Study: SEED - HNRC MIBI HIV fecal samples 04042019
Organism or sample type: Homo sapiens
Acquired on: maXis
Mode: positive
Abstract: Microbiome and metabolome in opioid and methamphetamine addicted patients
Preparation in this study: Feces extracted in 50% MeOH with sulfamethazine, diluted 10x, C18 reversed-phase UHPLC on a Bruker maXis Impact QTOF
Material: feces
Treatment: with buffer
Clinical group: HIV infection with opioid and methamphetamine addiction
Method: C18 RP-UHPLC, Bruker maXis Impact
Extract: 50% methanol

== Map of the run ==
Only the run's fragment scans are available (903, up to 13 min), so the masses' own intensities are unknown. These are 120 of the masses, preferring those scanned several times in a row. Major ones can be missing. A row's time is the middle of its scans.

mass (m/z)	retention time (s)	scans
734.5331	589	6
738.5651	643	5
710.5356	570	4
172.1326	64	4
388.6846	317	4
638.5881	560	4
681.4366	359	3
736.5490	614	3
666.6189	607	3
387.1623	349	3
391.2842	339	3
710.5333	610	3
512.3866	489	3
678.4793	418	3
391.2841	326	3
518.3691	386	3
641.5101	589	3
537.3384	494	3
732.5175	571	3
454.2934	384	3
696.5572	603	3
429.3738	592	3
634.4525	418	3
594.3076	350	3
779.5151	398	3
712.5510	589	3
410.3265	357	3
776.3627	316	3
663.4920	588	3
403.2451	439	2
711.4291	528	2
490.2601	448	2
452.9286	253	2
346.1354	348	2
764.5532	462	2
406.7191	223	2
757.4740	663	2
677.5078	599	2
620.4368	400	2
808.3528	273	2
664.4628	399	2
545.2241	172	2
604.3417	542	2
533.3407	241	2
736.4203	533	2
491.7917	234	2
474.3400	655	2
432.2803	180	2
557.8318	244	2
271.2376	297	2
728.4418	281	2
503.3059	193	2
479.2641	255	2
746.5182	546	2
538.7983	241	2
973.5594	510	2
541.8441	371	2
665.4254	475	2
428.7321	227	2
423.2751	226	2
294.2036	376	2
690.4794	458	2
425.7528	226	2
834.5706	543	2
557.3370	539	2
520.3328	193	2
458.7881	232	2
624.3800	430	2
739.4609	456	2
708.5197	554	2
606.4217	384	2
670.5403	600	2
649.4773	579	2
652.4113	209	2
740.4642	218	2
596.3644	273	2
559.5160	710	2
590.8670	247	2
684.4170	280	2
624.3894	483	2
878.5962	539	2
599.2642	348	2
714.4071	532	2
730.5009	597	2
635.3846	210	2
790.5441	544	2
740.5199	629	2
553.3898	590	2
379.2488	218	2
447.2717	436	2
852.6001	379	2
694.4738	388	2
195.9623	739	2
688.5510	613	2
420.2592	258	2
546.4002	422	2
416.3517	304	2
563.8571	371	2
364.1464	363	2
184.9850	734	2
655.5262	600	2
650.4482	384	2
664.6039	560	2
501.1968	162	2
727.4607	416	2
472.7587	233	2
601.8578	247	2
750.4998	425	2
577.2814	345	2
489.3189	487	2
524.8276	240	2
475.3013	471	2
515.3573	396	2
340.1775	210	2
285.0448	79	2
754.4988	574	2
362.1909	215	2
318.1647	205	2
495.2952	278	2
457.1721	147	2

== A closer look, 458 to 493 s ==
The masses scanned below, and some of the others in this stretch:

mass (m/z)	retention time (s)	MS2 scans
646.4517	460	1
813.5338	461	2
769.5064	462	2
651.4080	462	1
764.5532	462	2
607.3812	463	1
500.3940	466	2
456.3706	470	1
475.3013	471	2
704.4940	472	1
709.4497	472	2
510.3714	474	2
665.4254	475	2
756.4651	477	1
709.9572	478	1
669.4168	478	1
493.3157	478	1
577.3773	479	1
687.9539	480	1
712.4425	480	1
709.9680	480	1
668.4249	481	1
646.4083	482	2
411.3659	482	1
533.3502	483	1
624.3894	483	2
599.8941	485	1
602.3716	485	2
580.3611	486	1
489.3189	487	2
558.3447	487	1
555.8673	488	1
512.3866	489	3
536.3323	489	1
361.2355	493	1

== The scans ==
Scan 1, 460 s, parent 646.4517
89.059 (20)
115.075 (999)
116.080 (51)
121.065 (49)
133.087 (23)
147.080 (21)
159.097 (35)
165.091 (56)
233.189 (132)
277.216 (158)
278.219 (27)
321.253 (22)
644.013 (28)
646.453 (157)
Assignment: [M+NH4]+ of C34H60O10; best candidate, uncertain: CCCCCCCCc1ccc(OCCOCCOCCOCCOCCOCCOCCOCCOC(=O)CCC)cc1. Likely class: Benzene and substituted derivatives.
Ranked candidates:
  CCCCCCCCc1ccc(OCCOCCOCCOCCOCCOCCOCCOCCOC(=O)CCC)cc1 as [M+NH4]+: 0.70
  CCCCCCCCc1ccc(OCCOCCOCCOCCOCCOCCOCCOCCOCCOCCN)cc1 as [M+H]+: 0.05
  C=COCCOCCOCCOCCOCCOCCOCCOCCOCCOc1ccc(CCCCCCCC)cc1 as [M+NH4]+: 0.05
  other: 0.20
Peak assignments:
  115.075 C6H11O2+
  121.065 C8H9O+
  165.091 C10H13O2+
  233.189 C16H25O+
  277.216 C18H29O2+
  646.453 C34H64NO10+ precursor

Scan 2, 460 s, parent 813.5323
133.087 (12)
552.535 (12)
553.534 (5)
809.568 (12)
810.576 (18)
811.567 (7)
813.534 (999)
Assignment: Ion formula probably C42H78NaO13+. Another ion of the same compound would help confirm this.

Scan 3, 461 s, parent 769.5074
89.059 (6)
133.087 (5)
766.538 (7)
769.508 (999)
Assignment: Ion formula C40H74NaO12+; adduct and structure open. Another ion of the same compound would help confirm this.

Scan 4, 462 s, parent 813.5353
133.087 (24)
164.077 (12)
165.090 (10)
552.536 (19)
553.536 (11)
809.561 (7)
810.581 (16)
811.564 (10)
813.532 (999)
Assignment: Ion formula probably C42H78NaO13+. Another ion of the same compound would help confirm this.

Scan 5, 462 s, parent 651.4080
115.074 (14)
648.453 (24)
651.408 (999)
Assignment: Appears at about the same time as scan 1, and the two masses fit one molecule, C34H60O10, as [M+NH4]+ there and [M+Na]+ here. That would make the ion C34H60NaO10+.

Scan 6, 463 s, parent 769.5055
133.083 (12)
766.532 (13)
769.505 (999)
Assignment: Ion formula C40H74NaO12+; adduct and structure open. Another ion of the same compound would help confirm this.

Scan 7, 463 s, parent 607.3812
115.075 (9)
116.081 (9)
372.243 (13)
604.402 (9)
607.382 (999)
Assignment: Ion formula C32H56NaO9+; adduct and structure open. Another ion of the same compound would help confirm this.

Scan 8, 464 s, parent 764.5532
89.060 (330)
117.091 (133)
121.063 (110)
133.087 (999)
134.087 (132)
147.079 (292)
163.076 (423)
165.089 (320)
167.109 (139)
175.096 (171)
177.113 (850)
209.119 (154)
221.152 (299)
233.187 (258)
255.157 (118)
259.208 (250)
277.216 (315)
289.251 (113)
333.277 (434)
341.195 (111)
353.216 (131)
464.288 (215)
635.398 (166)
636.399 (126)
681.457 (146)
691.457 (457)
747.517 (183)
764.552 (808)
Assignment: Low-mass fragments fit 117.091 C6H13O2+, 89.060 C4H9O2+. No confident formula. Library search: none.

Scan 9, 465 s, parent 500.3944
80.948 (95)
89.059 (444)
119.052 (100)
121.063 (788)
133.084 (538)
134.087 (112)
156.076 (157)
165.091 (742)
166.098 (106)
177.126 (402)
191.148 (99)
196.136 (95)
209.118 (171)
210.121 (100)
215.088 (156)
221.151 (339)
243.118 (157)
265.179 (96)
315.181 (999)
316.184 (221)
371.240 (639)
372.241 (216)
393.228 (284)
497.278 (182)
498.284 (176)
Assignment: Ion C28H54NO6+, likely [M+NH4]+ of C28H50O6; structure open. Likely class: Benzene and substituted derivatives. A better scan would help confirm this.
Ranked candidates for C28H50O6 [M+NH4]+:
  CC(C)(C)CC(C)(C)c1ccc(OCCOCCOCCOCCOCCOC(C)(C)C)cc1 (in silico): 0.18
  other: 0.82
Peak assignments:
  121.063 C8H9O+
  165.091 C10H13O2+
  166.098 C10H14O2+•
  209.118 C12H17O3+
  265.179 C16H25O3+
  315.181 C16H27O6+ (C12H27N lost)
  371.240 C20H35O6+ (C8H19N lost)

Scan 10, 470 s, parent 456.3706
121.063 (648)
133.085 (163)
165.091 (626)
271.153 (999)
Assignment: Ion C26H50NO5+, likely [M+NH4]+ of C26H46O5; structure open.
Ranked candidates for C26H46O5 [M+NH4]+:
  2-[2-[2-(2-dodecoxyethoxy)ethoxy]ethoxy]ethoxybenzene, CCCCCCCCCCCCOCCOCCOCCOCCOc1ccccc1: 0.45
  other: 0.55
Peak assignments:
  165.091 C10H13O2+
  271.153 C14H23O5+ (C12H27N lost)

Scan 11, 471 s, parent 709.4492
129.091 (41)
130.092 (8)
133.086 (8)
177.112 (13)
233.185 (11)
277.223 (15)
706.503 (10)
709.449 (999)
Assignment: Ion C37H66NaO11+, likely [M+Na]+ of C37H66O11; structure open. Another ion of the same compound would help confirm this.
Peak assignments:
  129.091 C7H13O2+
  709.449 C37H66NaO11+ precursor

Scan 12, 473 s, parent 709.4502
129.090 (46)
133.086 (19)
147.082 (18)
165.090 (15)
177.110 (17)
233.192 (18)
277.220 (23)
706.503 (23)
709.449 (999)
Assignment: Ion formula C37H66NaO11+; adduct and structure open. Another ion of the same compound would help confirm this.

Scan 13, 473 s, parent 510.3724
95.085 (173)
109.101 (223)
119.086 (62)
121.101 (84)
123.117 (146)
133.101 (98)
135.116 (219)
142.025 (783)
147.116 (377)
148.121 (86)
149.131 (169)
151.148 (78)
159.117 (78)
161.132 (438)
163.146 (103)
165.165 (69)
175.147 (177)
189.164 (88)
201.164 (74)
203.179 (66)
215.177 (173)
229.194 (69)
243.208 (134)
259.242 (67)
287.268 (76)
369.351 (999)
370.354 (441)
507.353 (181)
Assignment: [M+H]+ of C29H52NO4P; best candidate, uncertain: CC(C)CCCC(C)C1CCC2C3CC=C4CC(OP(=O)(O)OCCN)CCC4(C)C3CCC12C. Likely class: Steroids and steroid derivatives.
Ranked candidates for C29H52NO4P [M+H]+:
  CC(C)CCCC(C)C1CCC2C3CC=C4CC(OP(=O)(O)OCCN)CCC4(C)C3CCC12C: 0.57
  CC(C)CCCC(C)C1CCC2C3CC=C4CC(NCCOP(=O)(O)O)CCC4(C)C3CCC12C (in silico): 0.04
  other: 0.39
Peak assignments:
  95.085 C7H11+
  109.101 C8H13+
  121.101 C9H13+
  123.117 C9H15+
  133.101 C10H13+
  135.116 C10H15+
  142.025 C2H9NO4P+
  147.116 C11H15+
  149.131 C11H17+
  151.148 C11H19+
  159.117 C12H15+
  161.132 C12H17+
  175.147 C13H19+
  201.164 C15H21+
  203.179 C15H23+
  229.194 C17H25+
  259.242 C19H31+
  369.351 C27H45+ (C2H8NO4P lost)

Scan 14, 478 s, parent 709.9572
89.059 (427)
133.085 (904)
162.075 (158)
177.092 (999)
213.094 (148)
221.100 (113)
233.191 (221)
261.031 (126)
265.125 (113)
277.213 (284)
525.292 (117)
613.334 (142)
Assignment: Low-mass fragments fit 133.085 C6H13O3+, 89.059 C4H9O2+. No confident formula. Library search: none.

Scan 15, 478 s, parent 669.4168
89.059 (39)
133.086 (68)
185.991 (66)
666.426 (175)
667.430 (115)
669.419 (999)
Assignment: Ion formula probably C34H62NaO11+. Another ion of the same compound would help confirm this.

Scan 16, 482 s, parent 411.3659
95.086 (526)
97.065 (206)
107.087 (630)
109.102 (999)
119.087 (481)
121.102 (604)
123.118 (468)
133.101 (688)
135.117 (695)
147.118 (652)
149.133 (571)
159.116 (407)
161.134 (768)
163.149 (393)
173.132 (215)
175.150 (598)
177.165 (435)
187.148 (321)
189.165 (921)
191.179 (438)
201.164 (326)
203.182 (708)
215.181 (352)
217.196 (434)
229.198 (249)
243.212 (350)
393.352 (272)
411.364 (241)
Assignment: Low-mass fragments fit 173.132 C13H17+, 159.116 C12H15+, 135.117 C10H15+, 133.101 C10H13+, 95.086 C7H11+. No confident formula. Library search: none.

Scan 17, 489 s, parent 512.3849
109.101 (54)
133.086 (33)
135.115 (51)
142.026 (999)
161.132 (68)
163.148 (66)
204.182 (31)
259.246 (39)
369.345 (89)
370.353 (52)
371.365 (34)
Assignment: Ion C29H55NO4P+, likely [M+H]+ of C29H54NO4P; structure open. Likely class: Steroids and steroid derivatives.
Ranked candidates for C29H54NO4P [M+H]+:
  CC(C)CCCC(C)C1CCC2C3CCC4CC(OP(=O)(O)OCCN)CCC4(C)C3CCC12C (in silico): 0.16
  other: 0.84
Peak assignments:
  109.101 C8H13+
  142.026 C2H9NO4P+
  161.132 C12H17+
  163.148 C12H19+

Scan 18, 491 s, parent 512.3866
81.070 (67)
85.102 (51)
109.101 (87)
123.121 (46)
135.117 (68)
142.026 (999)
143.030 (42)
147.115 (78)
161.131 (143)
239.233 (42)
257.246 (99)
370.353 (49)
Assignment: Ion C29H55NO4P+, likely [M+H]+ of C29H54NO4P; structure open. Likely class: Steroids and steroid derivatives.
Ranked candidates for C29H54NO4P [M+H]+:
  CC(C)CCCC(C)C1CCC2C3CCC4CC(OP(=O)(O)OCCN)CCC4(C)C3CCC12C (in silico): 0.16
  other: 0.84
Peak assignments:
  81.070 C6H9+
  85.102 C6H13+
  109.101 C8H13+
  135.117 C10H15+
  142.026 C2H9NO4P+

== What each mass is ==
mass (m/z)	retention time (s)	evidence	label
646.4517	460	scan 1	tentatively CCCCCCCCc1ccc(OCCOCCOCCOCCOCCOCCOCCOCCOC(=O)CCC)cc1, C34H60O10 [M+NH4]+, usually a lab contaminant
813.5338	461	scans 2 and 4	tentatively C42H78NaO13+
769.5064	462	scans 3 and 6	probably C40H74NaO12+
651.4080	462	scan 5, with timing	probably [M+Na]+ of the molecule that gives 646.4517 (C34H60O10), usually a lab contaminant
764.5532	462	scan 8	unknown
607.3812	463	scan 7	probably C32H56NaO9+
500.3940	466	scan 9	probably C28H50O6 [M+NH4]+
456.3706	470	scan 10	probably C26H46O5 [M+NH4]+
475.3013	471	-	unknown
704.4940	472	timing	probably [M+NH4]+ of the molecule that gives 709.4497 (C37H66O11)
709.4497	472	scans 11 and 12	probably C37H66O11 [M+Na]+
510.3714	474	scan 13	tentatively CC(C)CCCC(C)C1CCC2C3CC=C4CC(OP(=O)(O)OCCN)CCC4(C)C3CCC12C, C29H52NO4P [M+H]+
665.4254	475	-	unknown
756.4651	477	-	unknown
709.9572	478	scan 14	unknown
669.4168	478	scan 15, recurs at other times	tentatively C34H62NaO11+ (perhaps background, or a peak's tail)
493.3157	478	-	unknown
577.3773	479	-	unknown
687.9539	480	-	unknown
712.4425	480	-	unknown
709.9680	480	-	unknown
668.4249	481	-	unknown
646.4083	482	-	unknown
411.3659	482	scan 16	unknown
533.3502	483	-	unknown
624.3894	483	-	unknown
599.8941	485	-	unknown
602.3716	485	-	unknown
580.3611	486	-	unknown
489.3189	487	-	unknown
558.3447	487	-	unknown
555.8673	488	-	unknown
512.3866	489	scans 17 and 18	probably C29H54NO4P [M+H]+
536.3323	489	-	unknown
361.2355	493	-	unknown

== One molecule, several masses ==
- At 460 s, 2 masses probably come from one molecule, tentatively CCCCCCCCc1ccc(OCCOCCOCCOCCOCCOCCOCCOCCOC(=O)CCC)cc1 (C34H60O10), usually a lab contaminant: 646.4517 [M+NH4]+ and 651.4080 [M+Na]+.
- At 472 s, 2 masses probably come from one molecule, C37H66O11: 709.4497 [M+Na]+ and 704.4940 [M+NH4]+.